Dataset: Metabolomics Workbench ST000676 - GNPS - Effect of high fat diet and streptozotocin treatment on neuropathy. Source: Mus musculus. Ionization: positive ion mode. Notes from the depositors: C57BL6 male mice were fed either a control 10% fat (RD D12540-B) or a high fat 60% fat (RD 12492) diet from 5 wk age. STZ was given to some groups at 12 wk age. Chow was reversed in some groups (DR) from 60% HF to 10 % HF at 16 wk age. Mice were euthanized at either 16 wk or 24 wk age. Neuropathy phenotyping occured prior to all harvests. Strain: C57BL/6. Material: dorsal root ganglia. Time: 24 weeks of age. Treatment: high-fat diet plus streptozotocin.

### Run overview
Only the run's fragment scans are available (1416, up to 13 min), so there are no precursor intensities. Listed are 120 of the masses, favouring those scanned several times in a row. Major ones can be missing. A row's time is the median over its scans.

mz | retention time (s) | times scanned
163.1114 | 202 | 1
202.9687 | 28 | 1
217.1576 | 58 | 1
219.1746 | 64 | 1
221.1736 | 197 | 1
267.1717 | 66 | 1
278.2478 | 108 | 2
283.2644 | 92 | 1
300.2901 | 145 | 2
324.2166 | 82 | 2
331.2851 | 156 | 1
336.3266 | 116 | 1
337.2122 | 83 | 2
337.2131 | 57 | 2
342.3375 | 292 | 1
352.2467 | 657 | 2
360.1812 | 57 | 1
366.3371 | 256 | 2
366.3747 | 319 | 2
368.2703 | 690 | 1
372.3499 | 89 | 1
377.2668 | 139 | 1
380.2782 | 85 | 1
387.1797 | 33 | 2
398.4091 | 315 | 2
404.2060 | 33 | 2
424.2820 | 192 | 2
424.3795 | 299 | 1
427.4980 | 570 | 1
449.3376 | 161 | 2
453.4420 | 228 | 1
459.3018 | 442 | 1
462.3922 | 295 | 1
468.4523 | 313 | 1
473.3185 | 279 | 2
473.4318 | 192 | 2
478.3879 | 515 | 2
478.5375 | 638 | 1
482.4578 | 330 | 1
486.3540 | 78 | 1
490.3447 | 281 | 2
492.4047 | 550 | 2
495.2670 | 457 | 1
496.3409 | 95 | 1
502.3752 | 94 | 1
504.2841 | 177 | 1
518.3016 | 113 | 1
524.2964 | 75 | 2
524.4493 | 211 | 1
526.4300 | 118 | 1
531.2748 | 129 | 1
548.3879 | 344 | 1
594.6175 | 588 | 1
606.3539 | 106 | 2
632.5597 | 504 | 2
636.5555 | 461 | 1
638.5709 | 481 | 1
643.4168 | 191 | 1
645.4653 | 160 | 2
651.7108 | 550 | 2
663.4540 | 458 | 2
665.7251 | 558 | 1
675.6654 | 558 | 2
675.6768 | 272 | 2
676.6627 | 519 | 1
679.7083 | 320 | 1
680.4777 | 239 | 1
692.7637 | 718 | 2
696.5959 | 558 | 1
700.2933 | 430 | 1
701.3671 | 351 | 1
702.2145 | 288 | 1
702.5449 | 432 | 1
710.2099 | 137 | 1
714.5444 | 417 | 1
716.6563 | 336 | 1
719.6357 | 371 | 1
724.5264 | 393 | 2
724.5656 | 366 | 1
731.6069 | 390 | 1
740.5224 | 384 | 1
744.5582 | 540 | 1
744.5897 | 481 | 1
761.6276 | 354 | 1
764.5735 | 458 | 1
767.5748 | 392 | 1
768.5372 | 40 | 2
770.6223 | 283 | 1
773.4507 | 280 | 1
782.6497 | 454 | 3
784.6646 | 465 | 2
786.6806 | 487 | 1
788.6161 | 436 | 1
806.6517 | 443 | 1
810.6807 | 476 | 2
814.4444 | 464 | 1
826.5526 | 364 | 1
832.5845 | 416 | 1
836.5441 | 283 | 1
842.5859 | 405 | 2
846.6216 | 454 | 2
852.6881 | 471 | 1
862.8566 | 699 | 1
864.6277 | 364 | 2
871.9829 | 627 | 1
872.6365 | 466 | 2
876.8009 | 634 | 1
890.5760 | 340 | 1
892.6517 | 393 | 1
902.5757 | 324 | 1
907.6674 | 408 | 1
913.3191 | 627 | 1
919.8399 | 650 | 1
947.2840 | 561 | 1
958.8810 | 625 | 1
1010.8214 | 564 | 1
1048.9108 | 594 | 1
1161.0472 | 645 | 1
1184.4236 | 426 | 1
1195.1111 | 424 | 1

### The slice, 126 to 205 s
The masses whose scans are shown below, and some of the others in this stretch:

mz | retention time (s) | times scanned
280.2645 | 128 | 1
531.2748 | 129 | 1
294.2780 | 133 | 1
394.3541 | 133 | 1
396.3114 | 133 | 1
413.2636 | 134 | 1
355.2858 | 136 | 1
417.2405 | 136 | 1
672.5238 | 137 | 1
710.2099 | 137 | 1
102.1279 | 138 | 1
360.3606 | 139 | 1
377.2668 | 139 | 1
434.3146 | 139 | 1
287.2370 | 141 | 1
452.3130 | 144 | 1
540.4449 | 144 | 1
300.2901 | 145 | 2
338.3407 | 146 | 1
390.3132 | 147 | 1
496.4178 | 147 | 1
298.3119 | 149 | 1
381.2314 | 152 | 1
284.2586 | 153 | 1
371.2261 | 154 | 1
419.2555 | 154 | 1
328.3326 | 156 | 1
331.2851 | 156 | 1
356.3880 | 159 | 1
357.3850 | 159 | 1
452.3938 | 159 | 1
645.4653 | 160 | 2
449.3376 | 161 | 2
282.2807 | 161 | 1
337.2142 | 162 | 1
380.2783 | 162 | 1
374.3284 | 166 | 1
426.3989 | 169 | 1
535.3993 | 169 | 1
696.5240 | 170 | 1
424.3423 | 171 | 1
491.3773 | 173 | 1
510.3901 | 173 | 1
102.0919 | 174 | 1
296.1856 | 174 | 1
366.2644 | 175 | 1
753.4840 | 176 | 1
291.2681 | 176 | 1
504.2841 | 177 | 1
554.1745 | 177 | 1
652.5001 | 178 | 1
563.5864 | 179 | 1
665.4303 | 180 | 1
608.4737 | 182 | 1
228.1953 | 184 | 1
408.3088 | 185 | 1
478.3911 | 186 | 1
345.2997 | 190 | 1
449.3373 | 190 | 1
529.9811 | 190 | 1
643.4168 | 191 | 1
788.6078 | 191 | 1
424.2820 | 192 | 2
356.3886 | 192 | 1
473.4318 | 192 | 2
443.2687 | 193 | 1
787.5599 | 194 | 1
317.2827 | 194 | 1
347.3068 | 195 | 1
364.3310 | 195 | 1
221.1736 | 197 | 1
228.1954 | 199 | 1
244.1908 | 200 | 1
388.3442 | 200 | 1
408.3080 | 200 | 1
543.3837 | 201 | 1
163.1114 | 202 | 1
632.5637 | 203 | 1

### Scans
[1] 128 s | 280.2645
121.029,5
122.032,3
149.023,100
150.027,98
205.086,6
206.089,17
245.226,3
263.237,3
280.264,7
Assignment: Best ion formula, uncertain: C18H34NO+. This ion alone may not settle the call. Much of the strong signal is not assigned to this ion.

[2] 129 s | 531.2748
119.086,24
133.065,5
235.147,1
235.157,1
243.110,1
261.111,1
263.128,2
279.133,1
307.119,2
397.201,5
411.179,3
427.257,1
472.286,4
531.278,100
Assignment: Best ion formula, uncertain: C33H39O6+. This ion alone may not settle the call. Confidence 0.66.
Peaks: 119.086 C9H11+; 133.065 C9H9O+; 235.147 C18H19+; 263.128 C15H19O4+; 307.119 C16H19O6+; 397.201 C24H29O5+; 411.179 C24H27O6+; 531.278 precursor

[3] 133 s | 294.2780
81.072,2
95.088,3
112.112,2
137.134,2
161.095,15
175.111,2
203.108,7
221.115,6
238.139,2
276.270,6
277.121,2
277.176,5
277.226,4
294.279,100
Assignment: Best ion formula, uncertain: C19H36NO+. A better scan would help confirm this.

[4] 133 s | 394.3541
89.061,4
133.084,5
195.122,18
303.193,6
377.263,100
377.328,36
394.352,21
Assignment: Best ion formula, uncertain: C21H48NO5+. A better scan would help confirm this.

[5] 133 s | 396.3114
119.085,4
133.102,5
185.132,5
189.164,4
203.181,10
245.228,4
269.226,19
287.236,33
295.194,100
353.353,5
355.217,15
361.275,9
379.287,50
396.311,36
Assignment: The ion is C23H42NO4+.

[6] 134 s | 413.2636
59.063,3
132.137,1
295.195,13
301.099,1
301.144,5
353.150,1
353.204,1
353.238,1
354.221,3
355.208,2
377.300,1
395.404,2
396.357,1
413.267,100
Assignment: Best ion formula, uncertain: C24H38NaO4+. A better scan would help confirm this.

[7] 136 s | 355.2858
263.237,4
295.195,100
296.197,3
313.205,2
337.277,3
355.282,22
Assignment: Best ion formula, uncertain: C21H39O4+. A better scan would help confirm this. Much of the strong signal is not assigned to this ion.

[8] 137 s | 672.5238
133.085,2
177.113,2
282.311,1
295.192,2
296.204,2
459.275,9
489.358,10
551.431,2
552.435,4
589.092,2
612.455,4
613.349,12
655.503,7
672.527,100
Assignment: Best ion formula, uncertain: C34H74NO11+. A better scan would help confirm this.

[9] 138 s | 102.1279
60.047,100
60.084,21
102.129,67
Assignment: Best ion formula, uncertain: C6H16N+.

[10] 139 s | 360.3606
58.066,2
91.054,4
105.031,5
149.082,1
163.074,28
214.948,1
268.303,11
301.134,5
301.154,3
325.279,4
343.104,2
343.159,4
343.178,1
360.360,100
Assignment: Low-mass fragments fit 91.054 C7H7+, 58.066 C3H8N+. Commonly read as 91.054 (benzyl or tropylium), though other structures fit.

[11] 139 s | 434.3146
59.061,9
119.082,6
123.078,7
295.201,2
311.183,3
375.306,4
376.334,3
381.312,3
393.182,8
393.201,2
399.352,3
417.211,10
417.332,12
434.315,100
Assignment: Low-mass fragments fit 59.061 C2H7N2+.

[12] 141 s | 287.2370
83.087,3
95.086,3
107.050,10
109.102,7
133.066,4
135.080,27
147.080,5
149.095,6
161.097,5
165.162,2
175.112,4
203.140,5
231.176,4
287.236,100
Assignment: Likely formula C20H30O ([M+H]+, ion C20H31O+). Confidence 0.86.
Peaks: 83.087 C6H11+; 95.086 C7H11+; 107.050 C7H7O+; 109.102 C8H13+; 133.066 C9H9O+; 135.080 C9H11O+; 147.080 C10H11O+; 149.095 C10H13O+; 161.097 C11H13O+; 175.112 C12H15O+; 231.176 C16H23O+ loss of C4H8; 287.236 precursor

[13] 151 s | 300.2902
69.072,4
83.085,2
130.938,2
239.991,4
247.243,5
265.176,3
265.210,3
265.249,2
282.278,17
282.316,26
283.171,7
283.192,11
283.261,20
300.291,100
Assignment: The ion is C18H38NO2+.

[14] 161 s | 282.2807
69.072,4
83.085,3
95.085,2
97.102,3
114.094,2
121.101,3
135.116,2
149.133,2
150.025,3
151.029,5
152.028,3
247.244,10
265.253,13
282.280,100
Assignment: The ion is C18H36NO+. Confidence 1.00.
Peaks: 83.085 C6H11+; 95.085 C7H11+; 97.102 C7H13+; 121.101 C9H13+; 135.116 C10H15+; 149.133 C11H17+; 247.244 C18H31+ loss of H2O + NH3; 265.253 C18H33O+ loss of NH3; 282.280 precursor

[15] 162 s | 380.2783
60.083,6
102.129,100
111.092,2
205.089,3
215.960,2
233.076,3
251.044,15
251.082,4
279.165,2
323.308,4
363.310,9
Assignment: Low-mass fragments fit 102.129 C6H16N+. Tentative formulas, best first: C22H38NO4+ 0.20.

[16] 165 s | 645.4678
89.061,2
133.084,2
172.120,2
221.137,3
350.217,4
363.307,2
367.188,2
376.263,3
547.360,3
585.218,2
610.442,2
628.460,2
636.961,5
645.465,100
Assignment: Low-mass fragments fit 89.061 C4H9O2+. Commonly read as 89.061 (polyethylene glycol unit), though other structures fit.

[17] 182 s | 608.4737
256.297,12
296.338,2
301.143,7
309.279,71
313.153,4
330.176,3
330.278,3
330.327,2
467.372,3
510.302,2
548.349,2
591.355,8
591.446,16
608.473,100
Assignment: Likely formula C32H62O9 ([M+NH4]+, ion C32H66NO9+). Confidence 0.93.
Chance of each structure for C32H62O9 [M+NH4]+: CCCCCCCCC=CCCCCCCCC(=O)OCCOCCOCCOCCOCCOCCOCCO (in silico): 16%; something else: 84%
Peaks: 309.279 C20H37O2+; 330.176 C12H28NO9+; 591.446 C32H63O9+ loss of NH3; 608.473 precursor

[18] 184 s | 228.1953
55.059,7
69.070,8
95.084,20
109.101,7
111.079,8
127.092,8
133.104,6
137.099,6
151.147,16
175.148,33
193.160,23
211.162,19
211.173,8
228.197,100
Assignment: Low-mass fragments fit 109.101 C8H13+, 69.070 C5H9+.

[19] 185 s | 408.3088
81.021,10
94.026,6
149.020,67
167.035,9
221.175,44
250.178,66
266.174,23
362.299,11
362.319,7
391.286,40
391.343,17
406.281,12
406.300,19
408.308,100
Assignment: The ion is C24H42NO4+.

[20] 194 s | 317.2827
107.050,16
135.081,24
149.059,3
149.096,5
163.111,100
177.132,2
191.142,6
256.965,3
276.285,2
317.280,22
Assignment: Best ion formula, uncertain: C22H37O+. Confidence 0.75.
Peaks: 107.050 C7H7O+; 135.081 C9H11O+; 149.096 C10H13O+; 163.111 C11H15O+

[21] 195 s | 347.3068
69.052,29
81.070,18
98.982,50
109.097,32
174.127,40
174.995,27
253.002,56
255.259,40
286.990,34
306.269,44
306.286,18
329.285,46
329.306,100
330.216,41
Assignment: Low-mass fragments fit 81.070 C6H9+.

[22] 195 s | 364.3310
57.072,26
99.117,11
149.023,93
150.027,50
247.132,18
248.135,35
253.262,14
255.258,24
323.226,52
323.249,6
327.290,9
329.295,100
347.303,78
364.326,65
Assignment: Neutral losses: H2O + NH3 to 329.295. Low-mass fragments fit 99.117 C7H15+.

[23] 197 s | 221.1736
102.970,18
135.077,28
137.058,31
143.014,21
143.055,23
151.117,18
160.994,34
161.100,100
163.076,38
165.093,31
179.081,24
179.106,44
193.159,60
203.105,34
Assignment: No confident match or formula.

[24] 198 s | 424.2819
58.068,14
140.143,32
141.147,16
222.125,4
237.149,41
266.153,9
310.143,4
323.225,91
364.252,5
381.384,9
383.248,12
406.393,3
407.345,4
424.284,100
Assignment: Low-mass fragments fit 140.143 C9H18N+. Tentative formulas, best first: C27H38NO3+ 0.20.

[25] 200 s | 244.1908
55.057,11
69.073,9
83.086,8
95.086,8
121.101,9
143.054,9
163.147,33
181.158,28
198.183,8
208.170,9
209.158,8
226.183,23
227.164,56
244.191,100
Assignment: The ion is C13H26NO3+. A better scan would help confirm this.

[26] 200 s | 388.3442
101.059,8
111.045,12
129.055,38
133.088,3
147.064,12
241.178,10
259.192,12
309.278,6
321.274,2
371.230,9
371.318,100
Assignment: [M+NH4]+ of C22H42O4, probably Di(2-ethylhexyl) adipate, CCCCC(CC)COC(=O)CCCCC(=O)OCC(CC)CCCC. Confidence 0.84.
Chance of each structure for C22H42O4 [M+NH4]+: Di(2-ethylhexyl) adipate, CCCCC(CC)COC(=O)CCCCC(=O)OCC(CC)CCCC: 84%; Dioctyl adipate, CCCCCCCCOC(=O)CCCCC(=O)OCCCCCCCC: 7%; something else: 9%
Peaks: 101.059 C5H9O2+; 111.045 C6H7O2+; 129.055 C6H9O3+; 259.192 C14H27O4+ (*OC(=O)CCCCC(=O)OCC(CC)CCCC); 309.278 C20H37O2+; 371.318 C22H43O4+ loss of NH3

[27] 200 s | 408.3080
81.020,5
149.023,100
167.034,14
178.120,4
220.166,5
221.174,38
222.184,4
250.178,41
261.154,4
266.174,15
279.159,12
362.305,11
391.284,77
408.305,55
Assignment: Neutral losses: NH3 to 391.284, CH2O2 to 362.305. Tentative formulas, best first: C22H43NNaO4+ 0.16.

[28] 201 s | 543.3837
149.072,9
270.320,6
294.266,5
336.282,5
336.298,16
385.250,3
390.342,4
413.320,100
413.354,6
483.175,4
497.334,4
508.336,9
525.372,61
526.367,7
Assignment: Likely formula C29H54N2O5S ([M+H]+, ion C29H55N2O5S+). A better scan would help confirm this. Confidence 0.86.
Chance of each structure for C29H54N2O5S [M+H]+: CCCCCCCCC=CCCCCCCCC(=O)SCCNC(=O)CCNC(=O)C(O)C(C)(C)CO (in silico): 14%; something else: 86%
Peaks: 390.342 C22H48NO2S+; 413.320 C23H45N2O2S+; 413.354 C27H45N2O+; 525.372 C29H53N2O4S+ loss of H2O

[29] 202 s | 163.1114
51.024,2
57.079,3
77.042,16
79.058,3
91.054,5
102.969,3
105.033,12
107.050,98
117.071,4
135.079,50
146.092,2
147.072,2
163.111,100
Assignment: The ion is C11H15O+. A better scan would help confirm this. Confidence 0.98.
Chance of each structure for C11H16O2 [M+H-H2O]+: 1-(4-ethoxyphenyl)propan-1-ol, CCOc1ccc(C(O)CC)cc1: 16%; something else: 84%
Peaks: 91.054 C7H7+ loss of C4H8O; 105.033 C7H5O+ loss of C4H10; 107.050 C7H7O+ loss of C4H8; 163.111 precursor

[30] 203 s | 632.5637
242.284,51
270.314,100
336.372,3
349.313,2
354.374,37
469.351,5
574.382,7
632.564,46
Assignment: Tentative formulas, best first: C40H74NO4+ 0.27.

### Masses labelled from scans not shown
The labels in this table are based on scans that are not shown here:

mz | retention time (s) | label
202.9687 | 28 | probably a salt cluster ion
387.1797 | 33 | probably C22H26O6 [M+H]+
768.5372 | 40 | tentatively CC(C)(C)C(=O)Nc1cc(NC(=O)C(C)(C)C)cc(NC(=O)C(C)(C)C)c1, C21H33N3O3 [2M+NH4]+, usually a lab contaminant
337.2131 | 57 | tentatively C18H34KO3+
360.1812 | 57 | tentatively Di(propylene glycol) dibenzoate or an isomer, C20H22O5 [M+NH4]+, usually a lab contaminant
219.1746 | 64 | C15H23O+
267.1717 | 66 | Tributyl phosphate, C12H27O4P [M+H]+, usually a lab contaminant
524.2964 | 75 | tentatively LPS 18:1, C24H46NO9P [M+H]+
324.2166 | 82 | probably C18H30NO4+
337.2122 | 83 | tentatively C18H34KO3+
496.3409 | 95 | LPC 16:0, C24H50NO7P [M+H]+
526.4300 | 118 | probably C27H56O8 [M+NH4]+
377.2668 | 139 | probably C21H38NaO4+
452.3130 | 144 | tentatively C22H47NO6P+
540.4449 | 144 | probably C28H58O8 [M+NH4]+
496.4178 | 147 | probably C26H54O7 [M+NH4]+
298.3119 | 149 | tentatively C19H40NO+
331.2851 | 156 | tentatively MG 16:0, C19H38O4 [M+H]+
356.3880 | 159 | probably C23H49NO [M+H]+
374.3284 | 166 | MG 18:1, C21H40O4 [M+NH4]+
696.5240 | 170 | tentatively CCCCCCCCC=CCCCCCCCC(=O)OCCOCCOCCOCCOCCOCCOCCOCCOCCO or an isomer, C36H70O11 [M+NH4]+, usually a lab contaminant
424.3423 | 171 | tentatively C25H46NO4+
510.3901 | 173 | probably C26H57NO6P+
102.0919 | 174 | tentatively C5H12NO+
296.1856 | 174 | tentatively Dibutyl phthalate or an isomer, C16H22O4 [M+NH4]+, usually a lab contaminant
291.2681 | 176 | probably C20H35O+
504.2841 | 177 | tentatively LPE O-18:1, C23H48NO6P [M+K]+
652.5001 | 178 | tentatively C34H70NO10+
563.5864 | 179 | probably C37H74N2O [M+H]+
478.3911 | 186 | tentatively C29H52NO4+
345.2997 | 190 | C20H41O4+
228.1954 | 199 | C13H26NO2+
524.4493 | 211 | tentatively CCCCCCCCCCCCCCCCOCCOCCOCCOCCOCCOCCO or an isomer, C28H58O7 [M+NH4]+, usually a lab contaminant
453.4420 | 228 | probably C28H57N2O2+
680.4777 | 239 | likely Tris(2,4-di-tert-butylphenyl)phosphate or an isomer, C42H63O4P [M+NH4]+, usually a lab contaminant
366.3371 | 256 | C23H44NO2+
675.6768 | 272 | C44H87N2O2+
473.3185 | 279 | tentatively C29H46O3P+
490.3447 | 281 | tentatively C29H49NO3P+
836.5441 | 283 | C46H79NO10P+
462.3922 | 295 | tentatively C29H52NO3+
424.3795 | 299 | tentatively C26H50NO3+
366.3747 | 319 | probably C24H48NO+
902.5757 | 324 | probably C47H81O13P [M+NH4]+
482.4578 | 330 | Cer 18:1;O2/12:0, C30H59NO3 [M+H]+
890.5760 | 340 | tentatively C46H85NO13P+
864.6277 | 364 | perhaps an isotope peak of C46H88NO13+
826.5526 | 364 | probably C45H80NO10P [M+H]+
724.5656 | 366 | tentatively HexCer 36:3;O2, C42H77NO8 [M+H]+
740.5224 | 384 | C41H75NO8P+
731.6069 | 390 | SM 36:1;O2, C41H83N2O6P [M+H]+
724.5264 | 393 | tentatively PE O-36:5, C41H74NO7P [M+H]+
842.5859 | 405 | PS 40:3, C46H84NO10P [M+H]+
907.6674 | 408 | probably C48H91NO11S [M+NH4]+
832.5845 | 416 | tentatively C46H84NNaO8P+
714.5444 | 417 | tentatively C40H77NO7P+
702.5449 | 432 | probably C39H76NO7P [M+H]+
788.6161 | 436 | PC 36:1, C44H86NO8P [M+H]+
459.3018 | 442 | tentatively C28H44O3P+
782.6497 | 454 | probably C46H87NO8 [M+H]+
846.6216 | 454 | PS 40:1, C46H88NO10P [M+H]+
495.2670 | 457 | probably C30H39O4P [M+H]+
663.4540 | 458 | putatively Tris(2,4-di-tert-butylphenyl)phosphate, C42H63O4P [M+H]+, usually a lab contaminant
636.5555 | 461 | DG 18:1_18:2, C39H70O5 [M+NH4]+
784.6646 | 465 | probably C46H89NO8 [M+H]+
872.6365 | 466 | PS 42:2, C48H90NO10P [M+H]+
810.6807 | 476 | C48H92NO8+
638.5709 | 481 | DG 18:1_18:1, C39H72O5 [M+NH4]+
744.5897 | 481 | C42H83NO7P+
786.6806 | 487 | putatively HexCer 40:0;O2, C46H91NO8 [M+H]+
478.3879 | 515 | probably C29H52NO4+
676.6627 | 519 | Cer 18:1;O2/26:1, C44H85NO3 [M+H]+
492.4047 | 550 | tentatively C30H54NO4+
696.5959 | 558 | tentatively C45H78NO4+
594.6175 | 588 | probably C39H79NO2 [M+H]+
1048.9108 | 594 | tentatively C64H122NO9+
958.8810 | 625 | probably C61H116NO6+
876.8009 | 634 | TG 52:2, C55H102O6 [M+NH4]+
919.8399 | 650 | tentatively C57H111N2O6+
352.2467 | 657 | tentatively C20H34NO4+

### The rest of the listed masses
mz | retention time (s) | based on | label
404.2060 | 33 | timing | probably [M+NH4]+ of the molecule that gives 387.1797 (C22H26O6)
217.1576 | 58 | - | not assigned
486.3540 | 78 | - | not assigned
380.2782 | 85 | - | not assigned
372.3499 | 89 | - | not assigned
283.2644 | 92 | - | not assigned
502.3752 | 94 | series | probably a PEG-type polymer or detergent, one of a series 44.026 Da apart in neutral mass
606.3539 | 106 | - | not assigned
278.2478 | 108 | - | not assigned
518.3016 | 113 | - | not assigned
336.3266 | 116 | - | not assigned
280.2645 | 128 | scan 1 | tentatively C18H34NO+ (the spectrum may be mixed)
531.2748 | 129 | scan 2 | tentatively C33H39O6+
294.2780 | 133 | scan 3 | tentatively C19H36NO+
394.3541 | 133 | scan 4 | tentatively C21H48NO5+
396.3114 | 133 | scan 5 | probably C23H42NO4+
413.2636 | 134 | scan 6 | tentatively C24H38NaO4+
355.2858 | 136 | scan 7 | tentatively C21H39O4+ (the spectrum may be mixed)
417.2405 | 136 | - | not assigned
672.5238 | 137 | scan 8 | tentatively C34H74NO11+
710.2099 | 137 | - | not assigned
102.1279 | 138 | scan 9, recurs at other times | tentatively C6H16N+ (perhaps background, or a peak's tail)
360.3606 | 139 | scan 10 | not assigned
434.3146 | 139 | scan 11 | not assigned
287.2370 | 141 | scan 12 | probably C20H30O [M+H]+
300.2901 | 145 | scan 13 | probably C18H38NO2+
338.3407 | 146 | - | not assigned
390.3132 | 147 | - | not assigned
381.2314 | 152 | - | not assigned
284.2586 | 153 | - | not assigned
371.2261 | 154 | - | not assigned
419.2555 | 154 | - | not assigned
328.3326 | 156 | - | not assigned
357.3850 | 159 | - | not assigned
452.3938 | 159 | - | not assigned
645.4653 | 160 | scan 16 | not assigned
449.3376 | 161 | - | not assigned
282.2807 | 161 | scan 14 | C18H36NO+
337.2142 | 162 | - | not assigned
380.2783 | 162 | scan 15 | not assigned
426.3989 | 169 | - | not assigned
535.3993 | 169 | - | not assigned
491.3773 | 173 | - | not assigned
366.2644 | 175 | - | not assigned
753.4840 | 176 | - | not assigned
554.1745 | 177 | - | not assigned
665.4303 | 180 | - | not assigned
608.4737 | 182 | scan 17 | probably C32H62O9 [M+NH4]+
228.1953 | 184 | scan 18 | not assigned
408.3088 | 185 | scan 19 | probably C24H42NO4+
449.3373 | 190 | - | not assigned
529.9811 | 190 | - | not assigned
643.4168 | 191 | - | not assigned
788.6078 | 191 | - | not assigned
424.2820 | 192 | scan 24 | not assigned
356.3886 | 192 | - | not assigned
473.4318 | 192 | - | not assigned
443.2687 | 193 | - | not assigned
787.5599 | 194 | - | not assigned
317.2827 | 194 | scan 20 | tentatively C22H37O+
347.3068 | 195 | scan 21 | not assigned
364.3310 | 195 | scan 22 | not assigned
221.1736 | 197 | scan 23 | not assigned
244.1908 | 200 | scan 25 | probably C13H26NO3+
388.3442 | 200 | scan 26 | likely Di(2-ethylhexyl) adipate, C22H42O4 [M+NH4]+, usually a lab contaminant
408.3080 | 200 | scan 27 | not assigned
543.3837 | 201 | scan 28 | probably C29H54N2O5S [M+H]+
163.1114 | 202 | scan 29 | probably C11H15O+
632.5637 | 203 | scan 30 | not assigned
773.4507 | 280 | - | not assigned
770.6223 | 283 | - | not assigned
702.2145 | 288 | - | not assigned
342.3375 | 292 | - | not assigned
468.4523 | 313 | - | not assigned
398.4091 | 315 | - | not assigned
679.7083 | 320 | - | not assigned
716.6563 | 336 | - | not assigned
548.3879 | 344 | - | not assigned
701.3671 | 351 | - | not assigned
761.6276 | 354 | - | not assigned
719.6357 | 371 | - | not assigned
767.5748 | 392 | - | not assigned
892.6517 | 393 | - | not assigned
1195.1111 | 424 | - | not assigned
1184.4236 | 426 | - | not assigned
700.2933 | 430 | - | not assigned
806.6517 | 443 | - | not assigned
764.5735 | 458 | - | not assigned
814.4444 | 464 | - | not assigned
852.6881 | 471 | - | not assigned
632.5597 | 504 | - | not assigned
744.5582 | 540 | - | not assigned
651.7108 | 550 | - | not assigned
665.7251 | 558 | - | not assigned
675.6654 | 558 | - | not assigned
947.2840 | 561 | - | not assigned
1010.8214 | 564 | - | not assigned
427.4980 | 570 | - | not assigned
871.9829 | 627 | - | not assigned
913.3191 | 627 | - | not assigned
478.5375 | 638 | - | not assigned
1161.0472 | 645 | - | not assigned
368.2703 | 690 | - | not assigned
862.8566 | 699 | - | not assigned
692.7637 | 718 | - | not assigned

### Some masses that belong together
- At 33 s, 2 masses probably come from one molecule, C22H26O6: 387.1797 [M+H]+ and 404.2060 [M+NH4]+.